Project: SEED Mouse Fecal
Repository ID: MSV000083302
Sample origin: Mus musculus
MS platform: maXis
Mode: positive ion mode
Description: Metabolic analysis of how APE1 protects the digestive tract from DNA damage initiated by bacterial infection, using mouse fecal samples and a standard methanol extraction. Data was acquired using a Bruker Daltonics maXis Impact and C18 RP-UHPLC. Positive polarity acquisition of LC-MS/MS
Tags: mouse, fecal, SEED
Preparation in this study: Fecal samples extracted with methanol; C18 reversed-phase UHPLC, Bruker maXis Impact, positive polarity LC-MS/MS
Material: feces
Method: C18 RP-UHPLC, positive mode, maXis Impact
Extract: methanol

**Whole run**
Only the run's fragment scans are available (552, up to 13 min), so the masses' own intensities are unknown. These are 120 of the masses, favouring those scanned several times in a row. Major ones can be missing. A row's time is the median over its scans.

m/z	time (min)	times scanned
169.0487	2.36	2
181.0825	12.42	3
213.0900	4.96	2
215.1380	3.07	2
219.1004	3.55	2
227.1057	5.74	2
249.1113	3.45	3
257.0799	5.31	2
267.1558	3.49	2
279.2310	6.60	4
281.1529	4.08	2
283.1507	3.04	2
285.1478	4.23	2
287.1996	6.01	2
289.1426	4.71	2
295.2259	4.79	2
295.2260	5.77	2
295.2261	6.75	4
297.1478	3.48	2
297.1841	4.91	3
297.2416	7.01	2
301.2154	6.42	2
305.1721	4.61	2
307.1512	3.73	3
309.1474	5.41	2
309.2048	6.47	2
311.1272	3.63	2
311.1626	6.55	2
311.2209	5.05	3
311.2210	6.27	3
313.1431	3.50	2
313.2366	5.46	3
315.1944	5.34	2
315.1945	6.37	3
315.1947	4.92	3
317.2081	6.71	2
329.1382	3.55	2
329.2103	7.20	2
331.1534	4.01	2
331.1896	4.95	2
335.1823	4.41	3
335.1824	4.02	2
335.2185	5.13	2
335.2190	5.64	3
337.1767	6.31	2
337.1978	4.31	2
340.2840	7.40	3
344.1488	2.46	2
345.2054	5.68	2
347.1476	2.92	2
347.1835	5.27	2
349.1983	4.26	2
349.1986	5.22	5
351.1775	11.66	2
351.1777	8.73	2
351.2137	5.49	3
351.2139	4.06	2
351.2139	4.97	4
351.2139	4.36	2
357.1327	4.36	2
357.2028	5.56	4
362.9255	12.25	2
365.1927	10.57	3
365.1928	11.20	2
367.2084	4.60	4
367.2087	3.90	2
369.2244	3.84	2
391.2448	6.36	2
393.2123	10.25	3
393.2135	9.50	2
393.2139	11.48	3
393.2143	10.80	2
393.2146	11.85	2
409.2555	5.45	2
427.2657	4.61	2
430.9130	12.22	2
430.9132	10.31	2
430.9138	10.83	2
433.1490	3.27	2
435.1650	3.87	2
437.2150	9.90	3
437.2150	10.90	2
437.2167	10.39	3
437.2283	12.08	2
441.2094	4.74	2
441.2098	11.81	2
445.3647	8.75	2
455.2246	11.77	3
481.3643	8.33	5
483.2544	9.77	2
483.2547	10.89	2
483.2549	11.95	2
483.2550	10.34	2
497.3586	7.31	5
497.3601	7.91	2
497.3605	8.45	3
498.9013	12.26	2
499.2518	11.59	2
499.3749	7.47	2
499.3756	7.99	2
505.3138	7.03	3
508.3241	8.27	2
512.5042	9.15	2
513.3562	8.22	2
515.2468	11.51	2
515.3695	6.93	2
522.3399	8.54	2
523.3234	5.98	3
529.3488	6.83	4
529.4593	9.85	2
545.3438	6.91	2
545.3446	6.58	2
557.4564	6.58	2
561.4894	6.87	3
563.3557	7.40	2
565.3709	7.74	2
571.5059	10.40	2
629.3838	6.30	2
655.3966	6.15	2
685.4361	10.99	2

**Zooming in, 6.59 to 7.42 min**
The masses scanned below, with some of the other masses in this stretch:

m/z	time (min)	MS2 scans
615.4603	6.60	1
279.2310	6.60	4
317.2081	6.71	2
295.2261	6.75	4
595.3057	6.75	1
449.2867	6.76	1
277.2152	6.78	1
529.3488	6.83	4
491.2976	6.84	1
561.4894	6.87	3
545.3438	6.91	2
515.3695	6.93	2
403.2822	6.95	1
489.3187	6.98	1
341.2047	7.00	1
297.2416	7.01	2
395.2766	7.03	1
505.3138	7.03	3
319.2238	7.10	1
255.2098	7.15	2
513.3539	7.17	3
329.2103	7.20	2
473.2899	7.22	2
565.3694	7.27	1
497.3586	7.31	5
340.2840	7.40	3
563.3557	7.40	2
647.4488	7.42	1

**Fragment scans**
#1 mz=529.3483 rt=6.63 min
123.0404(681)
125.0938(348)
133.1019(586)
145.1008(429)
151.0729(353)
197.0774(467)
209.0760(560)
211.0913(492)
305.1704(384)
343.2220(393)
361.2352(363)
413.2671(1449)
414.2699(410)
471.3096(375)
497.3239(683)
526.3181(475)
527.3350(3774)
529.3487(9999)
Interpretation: Best ion formula, uncertain: C30H50NaO6+.

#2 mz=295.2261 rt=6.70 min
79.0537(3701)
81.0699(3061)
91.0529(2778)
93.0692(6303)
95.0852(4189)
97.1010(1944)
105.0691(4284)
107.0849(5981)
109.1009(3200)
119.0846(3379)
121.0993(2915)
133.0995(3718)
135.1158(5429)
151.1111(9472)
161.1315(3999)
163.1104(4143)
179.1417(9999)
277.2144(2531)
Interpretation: Ion C18H31O3+, likely [M+H]+ of C18H30O3; structure open.
Peak formulas, by exact mass: 79.0537 C6H7+ | 81.0699 C6H9+ | 91.0529 C7H7+ | 93.0692 C7H9+ | 95.0852 C7H11+ | 97.1010 C7H13+ | 105.0691 C8H9+ | 107.0849 C8H11+ | 109.1009 C8H13+ | 119.0846 C9H11+ | 135.1158 C10H15+ | 151.1111 C10H15O+ | 161.1315 C12H17+ | 163.1104 C11H15O+ | 179.1417 C12H19O+ | 277.2144 C18H29O2+

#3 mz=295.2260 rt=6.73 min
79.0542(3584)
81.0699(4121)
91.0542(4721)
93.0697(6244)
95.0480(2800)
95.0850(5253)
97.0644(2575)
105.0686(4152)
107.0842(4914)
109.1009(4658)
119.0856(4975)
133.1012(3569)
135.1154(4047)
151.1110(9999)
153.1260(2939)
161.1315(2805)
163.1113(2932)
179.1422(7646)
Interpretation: Ion C18H31O3+, likely [M+H]+ of C18H30O3; structure open.
Peak formulas, by exact mass: 79.0542 C6H7+ | 81.0699 C6H9+ | 91.0542 C7H7+ | 93.0697 C7H9+ | 95.0480 C6H7O+ | 95.0850 C7H11+ | 97.0644 C6H9O+ | 105.0686 C8H9+ | 107.0842 C8H11+ | 109.1009 C8H13+ | 119.0856 C9H11+ | 135.1154 C10H15+ | 151.1110 C10H15O+ | 153.1260 C10H17O+ | 161.1315 C12H17+ | 163.1113 C11H15O+ | 179.1422 C12H19O+

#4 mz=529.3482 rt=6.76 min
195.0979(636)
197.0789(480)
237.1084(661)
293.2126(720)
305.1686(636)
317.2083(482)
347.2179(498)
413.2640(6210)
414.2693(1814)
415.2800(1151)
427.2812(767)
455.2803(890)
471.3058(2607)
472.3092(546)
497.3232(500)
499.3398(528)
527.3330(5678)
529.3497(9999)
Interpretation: Best ion formula, uncertain: C30H50NaO6+.
Possible structures for C30H50O6 [M+Na]+ (probability): 0.15 CCCCCC(=O)OC1CCC2(C)C(C1)CC(O)C1C2CC(O)C2(C)C(C(C)CCC(=O)O)CCC12 | 0.85 something else
Peak formulas, by exact mass: 195.0979 C9H16NaO3+ | 197.0789 C10H13O4+ | 237.1084 C11H18NaO4+ | 347.2179 C19H32NaO4+ | 413.2640 C24H38NaO4+ | 415.2800 C24H40NaO4+ | 427.2812 C27H39O4+ | 471.3058 C27H44NaO5+ | 529.3497 C30H50NaO6+ precursor

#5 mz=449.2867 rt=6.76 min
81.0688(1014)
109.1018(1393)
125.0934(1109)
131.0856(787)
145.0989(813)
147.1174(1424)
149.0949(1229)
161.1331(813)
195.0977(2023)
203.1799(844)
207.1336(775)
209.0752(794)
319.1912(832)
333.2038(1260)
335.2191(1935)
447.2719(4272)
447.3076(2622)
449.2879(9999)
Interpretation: By mass alone: 149.0949 C10H13O+.

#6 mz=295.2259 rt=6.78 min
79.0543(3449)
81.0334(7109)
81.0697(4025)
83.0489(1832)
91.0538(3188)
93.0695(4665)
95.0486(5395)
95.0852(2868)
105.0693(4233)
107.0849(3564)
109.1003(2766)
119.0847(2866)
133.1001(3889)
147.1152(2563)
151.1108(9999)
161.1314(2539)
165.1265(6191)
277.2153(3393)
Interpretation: Probably FA 18:3;O, C18H30O3, as [M+H]+.
Peak formulas, by exact mass: 79.0543 C6H7+ | 81.0334 C5H5O+ | 81.0697 C6H9+ | 83.0489 C5H7O+ | 91.0538 C7H7+ | 93.0695 C7H9+ | 95.0486 C6H7O+ | 95.0852 C7H11+ | 105.0693 C8H9+ | 107.0849 C8H11+ | 109.1003 C8H13+ | 119.0847 C9H11+ | 147.1152 C11H15+ | 151.1108 C10H15O+ | 161.1314 C12H17+ | 165.1265 C11H17O+ | 277.2153 C18H29O2+

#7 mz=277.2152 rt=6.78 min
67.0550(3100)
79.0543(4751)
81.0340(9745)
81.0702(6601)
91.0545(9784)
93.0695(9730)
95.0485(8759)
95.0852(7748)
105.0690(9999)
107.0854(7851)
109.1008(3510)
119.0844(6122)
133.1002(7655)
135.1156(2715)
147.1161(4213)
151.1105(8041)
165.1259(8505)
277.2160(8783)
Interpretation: Elutes with scan 6, and together they fit one molecule, C18H30O3, as [M+H]+ there and [M+H-H2O]+ here. That would make the ion C18H29O2+.
Peak formulas, by exact mass: 79.0543 C6H7+ | 81.0340 C5H5O+ | 81.0702 C6H9+ | 91.0545 C7H7+ | 93.0695 C7H9+ | 95.0485 C6H7O+ | 95.0852 C7H11+ | 105.0690 C8H9+ | 107.0854 C8H11+ | 109.1008 C8H13+ | 119.0844 C9H11+ | 135.1156 C10H15+ | 147.1161 C11H15+ | 151.1105 C10H15O+ | 165.1259 C11H17O+ | 277.2160 C18H29O2+ precursor

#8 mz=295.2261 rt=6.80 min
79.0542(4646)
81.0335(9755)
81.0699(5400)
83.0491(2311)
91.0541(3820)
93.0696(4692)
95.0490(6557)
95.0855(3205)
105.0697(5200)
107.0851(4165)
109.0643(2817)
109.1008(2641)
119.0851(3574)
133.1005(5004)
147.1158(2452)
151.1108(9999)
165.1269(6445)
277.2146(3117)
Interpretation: Probably FA 18:3;O, C18H30O3, as [M+H]+.
Peak formulas, by exact mass: 79.0542 C6H7+ | 81.0335 C5H5O+ | 81.0699 C6H9+ | 83.0491 C5H7O+ | 91.0541 C7H7+ | 93.0696 C7H9+ | 95.0490 C6H7O+ | 95.0855 C7H11+ | 105.0697 C8H9+ | 107.0851 C8H11+ | 109.0643 C7H9O+ | 109.1008 C8H13+ | 119.0851 C9H11+ | 147.1158 C11H15+ | 151.1108 C10H15O+ | 165.1269 C11H17O+ | 277.2146 C18H29O2+

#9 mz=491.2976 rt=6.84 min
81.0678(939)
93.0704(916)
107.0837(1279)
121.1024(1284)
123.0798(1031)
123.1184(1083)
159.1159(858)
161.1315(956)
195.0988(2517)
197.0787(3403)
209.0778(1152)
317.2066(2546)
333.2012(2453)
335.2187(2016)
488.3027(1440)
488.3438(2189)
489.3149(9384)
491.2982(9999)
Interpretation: By mass alone: 161.1315 C12H17+, 159.1159 C12H15+, 123.0798 C8H11O+.

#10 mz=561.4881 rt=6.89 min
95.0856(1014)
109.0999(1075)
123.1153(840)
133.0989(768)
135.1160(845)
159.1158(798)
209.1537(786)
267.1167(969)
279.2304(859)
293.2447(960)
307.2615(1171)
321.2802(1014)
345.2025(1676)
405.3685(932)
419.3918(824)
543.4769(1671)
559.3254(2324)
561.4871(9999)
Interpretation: Best ion formula, uncertain: C36H65O4+. This scan alone may not settle the call.

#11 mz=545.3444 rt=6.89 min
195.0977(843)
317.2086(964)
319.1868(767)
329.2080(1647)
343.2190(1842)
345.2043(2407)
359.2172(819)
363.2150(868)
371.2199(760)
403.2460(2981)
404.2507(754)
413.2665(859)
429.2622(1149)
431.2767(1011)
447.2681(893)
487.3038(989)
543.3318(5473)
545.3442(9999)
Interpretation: Not annotated.

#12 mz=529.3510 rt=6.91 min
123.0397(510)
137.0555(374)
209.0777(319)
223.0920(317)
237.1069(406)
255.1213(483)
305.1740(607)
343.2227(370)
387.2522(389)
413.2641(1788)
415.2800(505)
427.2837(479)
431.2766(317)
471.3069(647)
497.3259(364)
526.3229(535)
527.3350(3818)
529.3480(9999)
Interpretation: Best ion formula, uncertain: C32H49O6+.

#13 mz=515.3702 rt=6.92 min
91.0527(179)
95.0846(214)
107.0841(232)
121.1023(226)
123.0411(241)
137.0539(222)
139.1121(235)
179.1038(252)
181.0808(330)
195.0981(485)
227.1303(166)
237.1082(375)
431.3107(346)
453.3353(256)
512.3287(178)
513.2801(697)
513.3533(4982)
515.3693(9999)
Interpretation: Best ion formula, uncertain: C30H52NaO5+. This scan alone may not settle the call.

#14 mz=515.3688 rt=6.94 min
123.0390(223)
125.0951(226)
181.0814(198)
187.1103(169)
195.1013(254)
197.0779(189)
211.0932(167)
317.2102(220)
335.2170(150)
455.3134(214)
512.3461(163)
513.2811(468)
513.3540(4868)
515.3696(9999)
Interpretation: Best ion formula, uncertain: C30H52NaO5+. This scan alone may not settle the call.

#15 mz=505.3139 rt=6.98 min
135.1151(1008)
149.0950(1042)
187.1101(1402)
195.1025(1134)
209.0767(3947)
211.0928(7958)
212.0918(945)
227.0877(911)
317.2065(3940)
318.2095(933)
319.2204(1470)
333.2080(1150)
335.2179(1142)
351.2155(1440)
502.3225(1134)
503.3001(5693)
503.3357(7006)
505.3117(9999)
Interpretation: Best ion formula, uncertain: C27H46NaO7+. This scan alone may not settle the call.
Peak formulas, by exact mass: 135.1151 C10H15+ | 149.0950 C10H13O+ | 187.1101 C13H15O+ | 209.0767 C9H14NaO4+ | 211.0928 C9H16NaO4+ | 227.0877 C9H16NaO5+ | 317.2065 C18H30NaO3+ | 335.2179 C18H32NaO4+ | 351.2155 C20H31O5+ | 505.3117 C27H46NaO7+ precursor

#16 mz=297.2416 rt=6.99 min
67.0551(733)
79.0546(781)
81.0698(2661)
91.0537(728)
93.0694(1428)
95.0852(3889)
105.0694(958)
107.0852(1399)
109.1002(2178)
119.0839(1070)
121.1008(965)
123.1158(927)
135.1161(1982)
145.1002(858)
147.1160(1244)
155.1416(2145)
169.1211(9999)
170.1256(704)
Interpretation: Ion formula C18H33O3+; adduct and structure open.
Peak formulas, by exact mass: 79.0546 C6H7+ | 81.0698 C6H9+ | 91.0537 C7H7+ | 93.0694 C7H9+ | 95.0852 C7H11+ | 105.0694 C8H9+ | 107.0852 C8H11+ | 109.1002 C8H13+ | 123.1158 C9H15+ | 135.1161 C10H15+ | 147.1160 C11H15+ | 155.1416 C10H19O+ | 169.1211 C10H17O2+

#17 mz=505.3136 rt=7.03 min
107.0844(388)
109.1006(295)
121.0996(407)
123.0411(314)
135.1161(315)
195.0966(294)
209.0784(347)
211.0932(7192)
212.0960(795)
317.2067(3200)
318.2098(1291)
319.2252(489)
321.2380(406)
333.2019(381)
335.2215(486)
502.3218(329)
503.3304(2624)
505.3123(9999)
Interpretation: Best ion formula, uncertain: C27H46NaO7+.
Peak formulas, by exact mass: 107.0844 C8H11+ | 109.1006 C8H13+ | 123.0411 C5H8NaO2+ | 135.1161 C10H15+ | 211.0932 C9H16NaO4+ | 317.2067 C18H30NaO3+ | 319.2252 C20H31O3+ | 321.2380 C18H34NaO3+ | 333.2019 C18H30NaO4+ | 505.3123 C27H46NaO7+ precursor

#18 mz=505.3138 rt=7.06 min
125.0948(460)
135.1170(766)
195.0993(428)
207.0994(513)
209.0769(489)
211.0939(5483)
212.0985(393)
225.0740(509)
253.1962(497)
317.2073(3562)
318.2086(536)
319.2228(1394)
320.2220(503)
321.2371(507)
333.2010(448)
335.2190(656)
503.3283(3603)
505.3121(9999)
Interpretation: Best ion formula, uncertain: C27H46NaO7+.
Peak formulas, by exact mass: 125.0948 C8H13O+ | 135.1170 C10H15+ | 207.0994 C12H15O3+ | 209.0769 C9H14NaO4+ | 211.0939 C9H16NaO4+ | 225.0740 C11H13O5+ | 317.2073 C18H30NaO3+ | 319.2228 C18H32NaO3+ | 333.2010 C18H30NaO4+ | 335.2190 C20H31O4+ | 505.3121 C27H46NaO7+ precursor

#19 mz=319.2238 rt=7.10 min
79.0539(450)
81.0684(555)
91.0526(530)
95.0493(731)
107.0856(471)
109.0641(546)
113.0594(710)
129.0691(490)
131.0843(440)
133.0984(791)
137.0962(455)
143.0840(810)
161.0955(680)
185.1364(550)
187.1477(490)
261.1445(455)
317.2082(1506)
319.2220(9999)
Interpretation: Best ion formula, uncertain: C18H32NaO3+. Another ion of the same compound would help confirm this.
Peak formulas, by exact mass: 79.0539 C6H7+ | 95.0493 C6H7O+ | 107.0856 C8H11+ | 109.0641 C7H9O+ | 113.0594 C6H9O2+ | 129.0691 C10H9+ | 131.0843 C10H11+ | 137.0962 C9H13O+ | 143.0840 C11H11+ | 161.0955 C11H13O+ | 261.1445 C14H22NaO3+ | 319.2220 C18H32NaO3+ precursor

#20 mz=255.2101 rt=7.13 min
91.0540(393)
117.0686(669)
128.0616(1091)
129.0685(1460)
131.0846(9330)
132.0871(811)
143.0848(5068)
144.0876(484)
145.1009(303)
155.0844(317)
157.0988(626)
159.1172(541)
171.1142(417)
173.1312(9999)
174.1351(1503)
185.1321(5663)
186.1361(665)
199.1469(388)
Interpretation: Ion formula C19H27+; adduct and structure open.
Possible structures (probability): 0.31 18-Norabieta-8,11,13-trien-4-ol, CC(C)c1ccc2c(c1)CCC1C(C)(O)CCCC21C as [M+H-H2O]+ | 0.06 CC1=CCCC2(C)c3ccc(C(C)C)cc3CCC12 as [M+H]+ (in silico) | 0.04 CC1=CCC2(C)c3ccc(C(C)C)cc3CCC2C1 as [M+H]+ | 0.59 something else
Peak formulas, by exact mass: 117.0686 C9H9+ | 128.0616 C10H8+• | 129.0685 C10H9+ | 131.0846 C10H11+ | 143.0848 C11H11+ | 173.1312 C13H17+ | 185.1321 C14H17+

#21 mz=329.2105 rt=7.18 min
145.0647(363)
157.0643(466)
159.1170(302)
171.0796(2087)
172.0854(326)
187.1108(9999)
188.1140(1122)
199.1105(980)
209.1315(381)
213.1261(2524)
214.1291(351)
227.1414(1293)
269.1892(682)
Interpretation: [M+H]+ of C21H28O3; best candidate, uncertain: methyl 7-oxodehydroabietate, COC(=O)C1(C)CCCC2(C)c3ccc(C(C)C)cc3C(=O)CC12. Class: Prenol lipids.
Possible structures for C21H28O3 [M+H]+ (probability): 0.54 methyl 7-oxodehydroabietate, COC(=O)C1(C)CCCC2(C)c3ccc(C(C)C)cc3C(=O)CC12 | 0.04 Cc1c(C(C)C)ccc2c1C(=O)CC1C(C)(C(=O)O)CCCC21C | 0.42 something else
Peak formulas, by exact mass: 157.0643 C11H9O+ | 171.0796 C12H11O+ | 187.1108 C13H15O+ | 199.1105 C14H15O+ | 213.1261 C15H17O+ | 227.1414 C16H19O+ | 269.1892 C19H25O+

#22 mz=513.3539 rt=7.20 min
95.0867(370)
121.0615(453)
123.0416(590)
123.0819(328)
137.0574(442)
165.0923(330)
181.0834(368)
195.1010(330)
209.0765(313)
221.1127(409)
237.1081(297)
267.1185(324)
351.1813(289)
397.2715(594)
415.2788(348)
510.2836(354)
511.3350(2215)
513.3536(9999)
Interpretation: Best ion formula, uncertain: C30H50NaO5+.

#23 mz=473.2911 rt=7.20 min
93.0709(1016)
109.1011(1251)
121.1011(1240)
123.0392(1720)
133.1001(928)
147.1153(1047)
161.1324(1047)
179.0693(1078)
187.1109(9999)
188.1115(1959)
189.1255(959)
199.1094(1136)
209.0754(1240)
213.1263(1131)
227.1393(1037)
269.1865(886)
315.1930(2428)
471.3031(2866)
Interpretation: No annotation.

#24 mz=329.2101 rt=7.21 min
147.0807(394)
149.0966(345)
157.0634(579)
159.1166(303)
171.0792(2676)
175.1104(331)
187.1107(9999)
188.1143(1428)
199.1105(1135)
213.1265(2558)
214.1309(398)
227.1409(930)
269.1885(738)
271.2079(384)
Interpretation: [M+H]+ of C21H28O3; best candidate, uncertain: methyl 7-oxodehydroabietate, COC(=O)C1(C)CCCC2(C)c3ccc(C(C)C)cc3C(=O)CC12. Class: Prenol lipids.
Possible structures for C21H28O3 [M+H]+ (probability): 0.53 methyl 7-oxodehydroabietate, COC(=O)C1(C)CCCC2(C)c3ccc(C(C)C)cc3C(=O)CC12 | 0.04 Cc1c(C(C)C)ccc2c1C(=O)CC1C(C)(C(=O)O)CCCC21C | 0.43 something else
Peak formulas, by exact mass: 157.0634 C11H9O+ | 171.0792 C12H11O+ | 187.1107 C13H15O+ | 199.1105 C14H15O+ | 213.1265 C15H17O+ | 227.1409 C16H19O+ | 269.1885 C19H25O+

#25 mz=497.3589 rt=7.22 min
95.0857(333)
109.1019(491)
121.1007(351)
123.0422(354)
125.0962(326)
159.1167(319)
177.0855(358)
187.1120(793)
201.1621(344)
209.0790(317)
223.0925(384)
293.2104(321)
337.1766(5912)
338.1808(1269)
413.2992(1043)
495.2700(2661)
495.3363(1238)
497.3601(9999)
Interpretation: No confident match or formula.

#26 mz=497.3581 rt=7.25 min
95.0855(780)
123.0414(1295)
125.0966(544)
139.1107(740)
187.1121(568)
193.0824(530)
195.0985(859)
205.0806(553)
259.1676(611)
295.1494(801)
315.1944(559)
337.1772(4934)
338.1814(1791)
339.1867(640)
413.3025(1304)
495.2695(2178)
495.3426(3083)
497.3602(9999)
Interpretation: By mass alone: 139.1107 C9H15O+, 95.0855 C7H11+.

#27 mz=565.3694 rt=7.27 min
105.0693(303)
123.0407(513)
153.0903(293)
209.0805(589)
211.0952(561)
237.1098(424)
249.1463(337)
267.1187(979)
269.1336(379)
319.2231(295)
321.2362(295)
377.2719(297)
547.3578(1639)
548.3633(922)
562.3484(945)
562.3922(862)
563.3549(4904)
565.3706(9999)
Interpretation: Mass differences fit H2O to 547.3578. By mass alone: 153.0903 C9H13O2+, 105.0693 C8H9+.

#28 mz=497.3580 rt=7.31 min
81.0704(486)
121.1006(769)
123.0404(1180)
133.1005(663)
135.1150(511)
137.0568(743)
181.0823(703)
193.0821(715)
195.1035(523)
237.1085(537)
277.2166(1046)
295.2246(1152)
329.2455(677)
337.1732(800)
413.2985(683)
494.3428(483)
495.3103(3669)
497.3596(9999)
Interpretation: Unknown.

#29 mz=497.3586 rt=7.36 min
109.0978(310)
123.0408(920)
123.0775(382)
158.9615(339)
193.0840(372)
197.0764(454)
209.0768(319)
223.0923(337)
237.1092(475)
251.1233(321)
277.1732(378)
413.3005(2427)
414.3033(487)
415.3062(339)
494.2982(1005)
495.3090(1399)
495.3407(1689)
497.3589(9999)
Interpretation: Best ion formula, uncertain: C30H50NaO4+.
Peak formulas, by exact mass: 123.0408 C5H8NaO2+ | 123.0775 C6H12NaO+ | 193.0840 C11H13O3+ | 197.0764 C8H14NaO4+ | 209.0768 C9H14NaO4+ | 223.0923 C10H16NaO4+ | 237.1092 C11H18NaO4+ | 251.1233 C12H20NaO4+ | 413.3005 C25H42NaO3+ | 497.3589 C30H50NaO4+ precursor

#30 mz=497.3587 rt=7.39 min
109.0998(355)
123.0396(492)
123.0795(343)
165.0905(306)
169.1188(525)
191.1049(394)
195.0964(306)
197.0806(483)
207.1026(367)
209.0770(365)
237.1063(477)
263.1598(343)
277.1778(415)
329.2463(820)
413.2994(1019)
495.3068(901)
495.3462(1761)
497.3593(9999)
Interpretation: By mass alone: 165.0905 C10H13O2+, 123.0795 C8H11O+.

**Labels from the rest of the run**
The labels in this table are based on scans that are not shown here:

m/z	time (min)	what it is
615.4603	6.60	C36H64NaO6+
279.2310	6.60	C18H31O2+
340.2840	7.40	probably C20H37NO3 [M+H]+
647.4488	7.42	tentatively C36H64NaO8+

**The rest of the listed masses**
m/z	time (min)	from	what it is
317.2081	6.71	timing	probably [M+Na]+ of the molecule that gives 295.2261 (likely FA 18:3;O)
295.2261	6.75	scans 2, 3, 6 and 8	likely FA 18:3;O, C18H30O3 [M+H]+
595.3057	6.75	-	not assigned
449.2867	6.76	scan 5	not assigned
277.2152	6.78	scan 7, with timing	probably [M+H-H2O]+ of the molecule that gives 295.2261 (likely FA 18:3;O)
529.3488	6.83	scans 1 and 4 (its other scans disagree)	tentatively C30H50NaO6+
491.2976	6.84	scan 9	not assigned
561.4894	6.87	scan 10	tentatively C36H65O4+
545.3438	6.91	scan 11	not assigned
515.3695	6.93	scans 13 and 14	tentatively C30H52NaO5+
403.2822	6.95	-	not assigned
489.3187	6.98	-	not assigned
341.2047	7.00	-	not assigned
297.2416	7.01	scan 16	C18H33O3+
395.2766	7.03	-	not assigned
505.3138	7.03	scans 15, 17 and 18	tentatively C27H46NaO7+
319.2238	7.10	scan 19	tentatively C18H32NaO3+
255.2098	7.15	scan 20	C19H27+
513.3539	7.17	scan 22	tentatively C30H50NaO5+
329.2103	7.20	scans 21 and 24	tentatively methyl 7-oxodehydroabietate, C21H28O3 [M+H]+
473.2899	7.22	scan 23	not assigned
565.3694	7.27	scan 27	not assigned
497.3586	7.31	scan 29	tentatively C30H50NaO4+
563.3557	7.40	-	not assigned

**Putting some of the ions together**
- At 6.75 min, 3 masses probably come from one molecule, likely FA 18:3;O (C18H30O3): 295.2261 [M+H]+, 317.2081 [M+Na]+ and 277.2152 [M+H-H2O]+.